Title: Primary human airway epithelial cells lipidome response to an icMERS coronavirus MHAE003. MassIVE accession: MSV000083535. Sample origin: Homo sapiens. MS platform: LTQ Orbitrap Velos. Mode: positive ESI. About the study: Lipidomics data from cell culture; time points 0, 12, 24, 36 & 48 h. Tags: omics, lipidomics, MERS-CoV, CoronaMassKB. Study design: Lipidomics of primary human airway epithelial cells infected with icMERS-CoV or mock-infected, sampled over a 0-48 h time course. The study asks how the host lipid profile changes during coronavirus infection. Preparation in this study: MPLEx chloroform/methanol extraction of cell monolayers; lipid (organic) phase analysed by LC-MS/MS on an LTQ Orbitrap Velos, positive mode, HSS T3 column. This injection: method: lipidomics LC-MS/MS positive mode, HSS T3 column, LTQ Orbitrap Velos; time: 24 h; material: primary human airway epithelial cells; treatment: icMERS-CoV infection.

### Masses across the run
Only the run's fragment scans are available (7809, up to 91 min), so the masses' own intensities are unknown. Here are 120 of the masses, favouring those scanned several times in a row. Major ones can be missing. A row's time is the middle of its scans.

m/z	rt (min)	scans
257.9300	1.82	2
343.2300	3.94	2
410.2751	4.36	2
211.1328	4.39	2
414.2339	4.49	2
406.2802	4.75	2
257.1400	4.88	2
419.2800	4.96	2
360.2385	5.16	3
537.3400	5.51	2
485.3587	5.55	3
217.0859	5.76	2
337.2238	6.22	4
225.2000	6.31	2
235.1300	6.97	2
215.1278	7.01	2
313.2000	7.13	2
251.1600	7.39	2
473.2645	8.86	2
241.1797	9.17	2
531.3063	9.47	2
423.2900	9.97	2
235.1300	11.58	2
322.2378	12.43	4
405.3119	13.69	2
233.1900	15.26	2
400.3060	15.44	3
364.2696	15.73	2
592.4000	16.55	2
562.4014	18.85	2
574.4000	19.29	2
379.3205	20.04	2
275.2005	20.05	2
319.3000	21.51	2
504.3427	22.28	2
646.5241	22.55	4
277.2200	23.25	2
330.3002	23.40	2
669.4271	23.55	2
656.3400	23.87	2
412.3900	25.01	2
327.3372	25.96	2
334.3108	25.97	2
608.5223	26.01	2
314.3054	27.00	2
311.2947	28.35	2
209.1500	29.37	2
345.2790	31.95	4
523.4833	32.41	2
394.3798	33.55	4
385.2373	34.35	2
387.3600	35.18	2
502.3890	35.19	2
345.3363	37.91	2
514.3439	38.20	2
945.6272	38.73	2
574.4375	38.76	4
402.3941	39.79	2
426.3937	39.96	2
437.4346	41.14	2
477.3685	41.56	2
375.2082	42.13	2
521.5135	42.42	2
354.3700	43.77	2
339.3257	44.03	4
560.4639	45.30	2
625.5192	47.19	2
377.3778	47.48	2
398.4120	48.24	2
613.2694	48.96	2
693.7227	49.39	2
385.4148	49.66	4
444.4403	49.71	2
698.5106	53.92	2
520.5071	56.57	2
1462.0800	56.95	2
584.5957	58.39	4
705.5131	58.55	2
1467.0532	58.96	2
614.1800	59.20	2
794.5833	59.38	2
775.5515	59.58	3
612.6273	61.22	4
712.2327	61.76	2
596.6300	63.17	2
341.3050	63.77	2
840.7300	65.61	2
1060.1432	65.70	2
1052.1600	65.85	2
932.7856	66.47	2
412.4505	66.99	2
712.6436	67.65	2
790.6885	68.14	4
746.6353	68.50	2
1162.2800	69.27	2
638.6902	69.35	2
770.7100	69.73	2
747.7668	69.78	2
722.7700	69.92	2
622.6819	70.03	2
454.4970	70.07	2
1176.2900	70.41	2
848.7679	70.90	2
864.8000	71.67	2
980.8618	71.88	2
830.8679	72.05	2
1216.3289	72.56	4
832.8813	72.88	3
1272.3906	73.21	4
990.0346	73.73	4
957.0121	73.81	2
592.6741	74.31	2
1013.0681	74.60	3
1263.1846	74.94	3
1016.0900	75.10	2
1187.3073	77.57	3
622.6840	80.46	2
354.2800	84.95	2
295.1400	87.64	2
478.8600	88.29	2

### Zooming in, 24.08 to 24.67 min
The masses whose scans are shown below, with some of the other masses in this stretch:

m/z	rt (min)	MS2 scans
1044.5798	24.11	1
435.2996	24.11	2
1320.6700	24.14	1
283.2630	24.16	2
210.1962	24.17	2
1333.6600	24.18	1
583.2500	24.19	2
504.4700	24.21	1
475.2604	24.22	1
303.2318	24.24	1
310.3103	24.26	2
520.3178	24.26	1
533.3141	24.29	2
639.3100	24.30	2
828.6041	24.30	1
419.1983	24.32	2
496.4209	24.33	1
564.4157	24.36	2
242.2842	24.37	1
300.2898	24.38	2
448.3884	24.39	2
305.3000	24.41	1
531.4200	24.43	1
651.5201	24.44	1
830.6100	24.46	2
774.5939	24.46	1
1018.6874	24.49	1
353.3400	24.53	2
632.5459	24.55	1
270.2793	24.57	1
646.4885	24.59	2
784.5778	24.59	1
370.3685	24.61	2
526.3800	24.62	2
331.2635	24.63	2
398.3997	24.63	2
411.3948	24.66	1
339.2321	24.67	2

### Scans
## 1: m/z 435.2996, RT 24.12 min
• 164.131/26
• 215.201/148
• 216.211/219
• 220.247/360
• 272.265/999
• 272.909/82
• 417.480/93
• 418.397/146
Ion formula C28H39N2O2+; adduct and structure open. This scan alone may not settle the call. Much of the strong signal is not assigned to this ion.

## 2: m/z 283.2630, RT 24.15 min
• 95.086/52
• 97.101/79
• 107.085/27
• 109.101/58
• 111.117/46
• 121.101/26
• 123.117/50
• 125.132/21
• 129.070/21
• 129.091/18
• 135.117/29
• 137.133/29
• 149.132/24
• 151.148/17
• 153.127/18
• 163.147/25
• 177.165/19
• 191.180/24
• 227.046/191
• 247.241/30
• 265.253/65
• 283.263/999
Likely formula C18H34O2 ([M+H]+, ion C18H35O2+). (p = 0.74).
Fragment ions: 283.263 = C18H35O2+ precursor; 265.253 = C18H33O+ (loss of H2O); 247.241 = C18H31+ (loss of 2 H2O); 153.127 = C10H17O+; 151.148 = C11H19+; 149.132 = C11H17+; 137.133 = C10H17+; 135.117 = C10H15+; 129.091 = C7H13O2+; 125.132 = C9H17+; 123.117 = C9H15+; 121.101 = C9H13+; 111.117 = C8H15+; 109.101 = C8H13+; 107.085 = C8H11+; 97.101 = C7H13+; 95.086 = C7H11+

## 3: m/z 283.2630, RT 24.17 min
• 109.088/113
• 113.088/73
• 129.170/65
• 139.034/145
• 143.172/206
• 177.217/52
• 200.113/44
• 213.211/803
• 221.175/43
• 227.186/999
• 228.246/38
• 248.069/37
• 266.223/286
Likely formula C18H34O2 ([M+H]+, ion C18H35O2+). Much of the strong signal is not assigned to this ion.

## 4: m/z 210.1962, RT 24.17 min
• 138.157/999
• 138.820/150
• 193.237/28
Ion formula C12H24N3+; adduct and structure open. This scan alone may not settle the call. Much of the strong signal is not assigned to this ion.

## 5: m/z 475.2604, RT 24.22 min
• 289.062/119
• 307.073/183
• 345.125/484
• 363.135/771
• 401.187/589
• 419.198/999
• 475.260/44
Precursor loses C4H8 to 419.198. Tentative formulas, best first: C27H40O5P+ 0.49; C29H35N2O4+ 0.09.

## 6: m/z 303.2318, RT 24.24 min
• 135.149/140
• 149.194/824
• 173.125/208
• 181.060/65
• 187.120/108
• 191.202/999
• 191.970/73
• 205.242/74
Best ion formula, uncertain: C20H31O2+. This scan alone may not settle the call.

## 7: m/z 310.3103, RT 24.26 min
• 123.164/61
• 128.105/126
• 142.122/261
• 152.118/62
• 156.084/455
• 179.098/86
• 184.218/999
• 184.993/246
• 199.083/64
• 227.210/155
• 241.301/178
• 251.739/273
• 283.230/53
Ion formula C20H40NO+; adduct and structure open. Much of the strong signal is not assigned to this ion.

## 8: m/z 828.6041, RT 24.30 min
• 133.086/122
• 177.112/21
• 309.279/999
[M+NH4]+ of C42H82O14; a weak lead is CCCCCCCCC=CCCCCCCCC(=O)OCCOCCOCCOCCOCCOCCOCCOCCOCCOCCOCCOCCO or something close to it. (p = 0.58).
Fragment ions: 309.279 = C20H37O2+; 133.086 = C6H13O3+

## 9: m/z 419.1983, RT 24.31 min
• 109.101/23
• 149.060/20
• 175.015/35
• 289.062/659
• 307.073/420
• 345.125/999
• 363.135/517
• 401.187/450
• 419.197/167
Best ion formula, uncertain: C23H32O5P+. (p = 0.68).
Fragment ions: 419.197 = C23H32O5P+ precursor; 401.187 = C23H30O4P+ (loss of H2O); 363.135 = C19H24O5P+ (loss of C4H8); 345.125 = C19H22O4P+ (loss of C4H10O); 307.073 = C15H16O5P+; 289.062 = C15H14O4P+

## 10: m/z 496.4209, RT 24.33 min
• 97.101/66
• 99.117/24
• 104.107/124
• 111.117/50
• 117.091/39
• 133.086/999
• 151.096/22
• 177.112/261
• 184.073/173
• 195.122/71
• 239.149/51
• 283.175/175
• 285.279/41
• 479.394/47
[M+NH4]+ of C26H54O7; a weak lead is 3,6,9,12,15,18-Hexaoxadotriacontan-1-ol, CCCCCCCCCCCCCCOCCOCCOCCOCCOCCOCCO or something close to it. (p = 0.50). Likely class: Organooxygen compounds.
Candidates for C26H54O7 [M+NH4]+, with the chance of each: 3,6,9,12,15,18-Hexaoxadotriacontan-1-ol, CCCCCCCCCCCCCCOCCOCCOCCOCCOCCOCCO, p=41%; CCCCCCCCCCCCC(C)OCCOCCOCCOCCOCCOCCO (in silico), p=7%; none of these, p=52%
Fragment ions: 479.394 = C26H55O7+ (loss of NH3); 283.175 = C12H27O7+; 239.149 = C10H23O6+; 195.122 = C8H19O5+; 111.117 = C8H15+; 97.101 = C7H13+

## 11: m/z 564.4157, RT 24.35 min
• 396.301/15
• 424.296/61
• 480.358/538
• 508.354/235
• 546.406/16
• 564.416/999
Best ion formula, uncertain: C35H54N3O3+. (p = 0.52).
Fragment ions: 564.416 = C35H54N3O3+ precursor; 508.354 = C31H46N3O3+ (loss of C4H8); 480.358 = C30H46N3O2+ (loss of C5H8O); 424.296 = C26H38N3O2+

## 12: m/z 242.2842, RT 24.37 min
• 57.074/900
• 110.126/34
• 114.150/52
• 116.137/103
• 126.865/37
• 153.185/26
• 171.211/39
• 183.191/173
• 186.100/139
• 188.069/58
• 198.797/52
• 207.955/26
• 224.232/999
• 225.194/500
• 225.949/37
Ion formula C16H36N+; adduct and structure open. Much of the strong signal is not assigned to this ion.

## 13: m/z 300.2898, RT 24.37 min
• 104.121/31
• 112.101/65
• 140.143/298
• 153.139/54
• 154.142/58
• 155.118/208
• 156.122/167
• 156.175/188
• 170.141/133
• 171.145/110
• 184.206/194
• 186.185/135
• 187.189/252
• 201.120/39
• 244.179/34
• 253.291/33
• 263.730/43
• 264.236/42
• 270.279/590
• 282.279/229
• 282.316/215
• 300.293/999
Likely formula C18H37NO2 ([M+H]+, ion C18H38NO2+). (p = 0.82).
Fragment ions: 300.293 = C18H38NO2+ precursor; 282.279 = C18H36NO+ (loss of H2O); 270.279 = C17H36NO+ (loss of CH2O); 186.185 = C11H24NO+; 184.206 = C12H26N+; 156.175 = C10H22N+; 140.143 = C9H18N+

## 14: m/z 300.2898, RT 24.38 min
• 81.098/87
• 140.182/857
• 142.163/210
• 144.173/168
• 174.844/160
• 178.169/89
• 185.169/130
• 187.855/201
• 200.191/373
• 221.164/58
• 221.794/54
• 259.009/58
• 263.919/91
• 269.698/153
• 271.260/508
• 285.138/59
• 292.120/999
Ion formula C18H38NO2+; adduct and structure open. Much of the strong signal is not assigned to this ion.

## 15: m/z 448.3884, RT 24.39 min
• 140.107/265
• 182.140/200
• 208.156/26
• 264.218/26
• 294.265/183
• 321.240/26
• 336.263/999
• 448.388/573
Tentative formulas, best first: C27H50N3O2+ 0.15.

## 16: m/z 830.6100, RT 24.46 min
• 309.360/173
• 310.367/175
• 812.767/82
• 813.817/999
Best ion formula, uncertain: C42H86NO14+. The selected precursor is its M+2 isotope peak.

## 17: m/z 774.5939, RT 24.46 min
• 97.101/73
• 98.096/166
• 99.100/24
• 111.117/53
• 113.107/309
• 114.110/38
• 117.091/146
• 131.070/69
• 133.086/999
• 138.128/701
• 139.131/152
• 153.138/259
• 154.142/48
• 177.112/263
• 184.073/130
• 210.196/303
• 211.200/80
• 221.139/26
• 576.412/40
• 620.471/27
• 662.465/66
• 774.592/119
Best ion formula, uncertain: C39H84NO13+. (p = 0.77).
Fragment ions: 774.592 = C39H84NO13+ precursor; 177.112 = C8H17O4+; 133.086 = C6H13O3+; 131.070 = C6H11O3+; 117.091 = C6H13O2+; 111.117 = C8H15+; 97.101 = C7H13+

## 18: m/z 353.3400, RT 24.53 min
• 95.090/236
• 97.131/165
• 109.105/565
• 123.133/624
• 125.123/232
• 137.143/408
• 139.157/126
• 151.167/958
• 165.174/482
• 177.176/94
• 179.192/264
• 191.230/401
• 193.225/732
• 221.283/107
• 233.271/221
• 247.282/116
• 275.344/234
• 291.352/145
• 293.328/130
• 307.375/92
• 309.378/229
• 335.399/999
Ion formula C23H45O2+; adduct and structure open. This scan alone may not settle the call. Much of the strong signal is not assigned to this ion.

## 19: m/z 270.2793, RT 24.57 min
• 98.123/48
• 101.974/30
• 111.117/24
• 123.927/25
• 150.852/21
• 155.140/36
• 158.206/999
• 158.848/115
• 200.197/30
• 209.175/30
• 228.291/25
Best ion formula, uncertain: C17H36NO+. This scan alone may not settle the call. Much of the strong signal is not assigned to this ion.

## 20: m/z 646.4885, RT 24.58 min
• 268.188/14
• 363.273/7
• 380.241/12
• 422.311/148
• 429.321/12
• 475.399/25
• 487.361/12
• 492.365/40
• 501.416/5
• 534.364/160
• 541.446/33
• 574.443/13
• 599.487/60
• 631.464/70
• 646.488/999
Tentative formulas, best first: C35H68NO9+ 0.37.

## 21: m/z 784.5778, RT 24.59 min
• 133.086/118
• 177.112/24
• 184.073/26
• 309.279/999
Likely formula C40H78O13 ([M+NH4]+, ion C40H82NO13+). (p = 0.83).
Candidates for C40H78O13 [M+NH4]+, with the chance of each: CCCCCCCCC=CCCCCCCCC(=O)OCCOCCOCCOCCOCCOCCOCCOCCOCCOCCOCCO (in silico), p=18%; none of these, p=82%
Fragment ions: 309.279 = C20H37O2+; 133.086 = C6H13O3+

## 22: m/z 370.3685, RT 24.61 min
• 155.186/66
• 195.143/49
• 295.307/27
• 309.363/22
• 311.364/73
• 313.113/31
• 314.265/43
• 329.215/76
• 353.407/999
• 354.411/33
Best ion formula, uncertain: C23H48NO2+. This scan alone may not settle the call. Much of the strong signal is not assigned to this ion.

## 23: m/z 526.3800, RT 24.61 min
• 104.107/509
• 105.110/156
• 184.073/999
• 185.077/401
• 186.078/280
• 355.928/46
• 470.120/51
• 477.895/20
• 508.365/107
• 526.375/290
Best ion formula, uncertain: C26H55NO7P+. The selected precursor is its M+2 isotope peak. (p = 0.83)

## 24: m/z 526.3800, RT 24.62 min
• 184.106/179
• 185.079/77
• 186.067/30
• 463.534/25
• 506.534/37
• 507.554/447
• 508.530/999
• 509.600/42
Best ion formula, uncertain: C26H55NO7P+. The selected precursor is its M+2 isotope peak.

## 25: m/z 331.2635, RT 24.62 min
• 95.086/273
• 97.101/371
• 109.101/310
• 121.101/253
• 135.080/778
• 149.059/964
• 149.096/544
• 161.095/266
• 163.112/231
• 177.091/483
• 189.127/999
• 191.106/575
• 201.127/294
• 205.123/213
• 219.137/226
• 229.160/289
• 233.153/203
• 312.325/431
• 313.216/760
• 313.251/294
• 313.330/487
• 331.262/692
Best ion formula, uncertain: C22H35O2+. This scan alone may not settle the call. (p = 0.67).
Candidates for C22H36O3 [M+H-H2O]+, with the chance of each: 12-O-Acetylphysacoztomatin, CC(=O)OC(CC1C(C)=CCC2C(C)(C)CCCC12C)C(C)=CCO, p=7%; C=C1CCC2C(C)(C)CCCC2(C)C1CC(O)C(C)=CCOC(C)=O, p=3%; none of these, p=90%
Fragment ions: 331.262 = C22H35O2+ precursor; 313.251 = C22H33O+ (loss of H2O); 233.153 = C15H21O2+ (loss of C7H14); 229.160 = C16H21O+; 219.137 = C14H19O2+; 205.123 = C13H17O2+; 201.127 = C14H17O+; 191.106 = C12H15O2+; 189.127 = C13H17O+; 177.091 = C11H13O2+; 163.112 = C11H15O+; 161.095 = C11H13O+; 149.096 = C10H13O+; 149.059 = C9H9O2+; 135.080 = C9H11O+; 121.101 = C9H13+; 109.101 = C8H13+; 97.101 = C7H13+; 95.086 = C7H11+

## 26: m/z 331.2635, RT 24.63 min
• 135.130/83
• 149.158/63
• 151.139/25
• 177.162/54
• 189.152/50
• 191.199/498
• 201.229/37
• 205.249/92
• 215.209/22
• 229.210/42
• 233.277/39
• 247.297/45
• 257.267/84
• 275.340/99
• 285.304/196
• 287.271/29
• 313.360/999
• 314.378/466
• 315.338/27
Best ion formula, uncertain: C22H35O2+. This scan alone may not settle the call. Much of the strong signal is not assigned to this ion.

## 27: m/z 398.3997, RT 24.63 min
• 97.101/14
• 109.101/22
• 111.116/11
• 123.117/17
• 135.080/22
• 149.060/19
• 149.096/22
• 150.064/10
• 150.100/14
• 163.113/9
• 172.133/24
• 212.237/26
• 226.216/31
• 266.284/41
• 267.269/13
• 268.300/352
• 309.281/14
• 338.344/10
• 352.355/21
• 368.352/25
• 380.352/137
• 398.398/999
Best ion formula, uncertain: C25H52NO2+. This scan alone may not settle the call. (p = 0.51).
Fragment ions: 398.398 = C25H52NO2+ precursor; 368.352 = C23H46NO2+ (loss of C2H6); 268.300 = C18H38N+; 266.284 = C18H36N+; 226.216 = C14H28NO+; 212.237 = C14H30N+; 172.133 = C9H18NO2+; 123.117 = C9H15+; 109.101 = C8H13+; 97.101 = C7H13+

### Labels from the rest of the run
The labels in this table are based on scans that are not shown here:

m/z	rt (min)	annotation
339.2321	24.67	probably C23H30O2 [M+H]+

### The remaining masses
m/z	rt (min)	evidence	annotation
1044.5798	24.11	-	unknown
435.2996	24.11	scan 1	probably C28H39N2O2+ (the spectrum may be mixed)
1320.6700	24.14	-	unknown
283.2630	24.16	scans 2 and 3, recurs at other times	probably C18H34O2 [M+H]+ (perhaps background, or a peak's tail)
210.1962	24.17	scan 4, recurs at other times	probably C12H24N3+ (the spectrum may be mixed) (perhaps background, or a peak's tail)
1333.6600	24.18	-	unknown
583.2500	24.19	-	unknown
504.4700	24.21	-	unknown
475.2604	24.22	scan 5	unknown
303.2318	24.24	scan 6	tentatively C20H31O2+
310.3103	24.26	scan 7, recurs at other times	probably C20H40NO+ (the spectrum may be mixed) (perhaps background, or a peak's tail)
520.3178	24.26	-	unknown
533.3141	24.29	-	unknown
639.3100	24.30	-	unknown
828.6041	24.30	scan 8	tentatively CCCCCCCCC=CCCCCCCCC(=O)OCCOCCOCCOCCOCCOCCOCCOCCOCCOCCOCCOCCO or an isomer, C42H82O14 [M+NH4]+, usually a lab contaminant
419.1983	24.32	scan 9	tentatively C23H32O5P+
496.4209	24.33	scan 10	tentatively 3,6,9,12,15,18-Hexaoxadotriacontan-1-ol or an isomer, C26H54O7 [M+NH4]+, usually a lab contaminant
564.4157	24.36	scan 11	tentatively C35H54N3O3+
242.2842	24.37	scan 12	probably C16H36N+ (the spectrum may be mixed)
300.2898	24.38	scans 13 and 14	probably C18H37NO2 [M+H]+
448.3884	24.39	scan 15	unknown
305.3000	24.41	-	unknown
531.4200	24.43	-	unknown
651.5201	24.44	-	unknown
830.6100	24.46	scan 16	perhaps an isotope peak of C42H86NO14+
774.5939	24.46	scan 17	tentatively C39H84NO13+
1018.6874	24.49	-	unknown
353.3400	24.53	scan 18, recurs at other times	probably C23H45O2+ (the spectrum may be mixed) (perhaps background, or a peak's tail)
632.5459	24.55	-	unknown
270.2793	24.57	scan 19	tentatively C17H36NO+ (the spectrum may be mixed)
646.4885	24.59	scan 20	unknown
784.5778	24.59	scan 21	probably C40H78O13 [M+NH4]+
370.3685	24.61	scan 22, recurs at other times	tentatively C23H48NO2+ (the spectrum may be mixed) (perhaps background, or a peak's tail)
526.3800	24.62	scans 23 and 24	perhaps an isotope peak of C26H55NO7P+
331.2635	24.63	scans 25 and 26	tentatively C22H35O2+
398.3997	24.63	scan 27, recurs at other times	tentatively C25H52NO2+ (perhaps background, or a peak's tail)
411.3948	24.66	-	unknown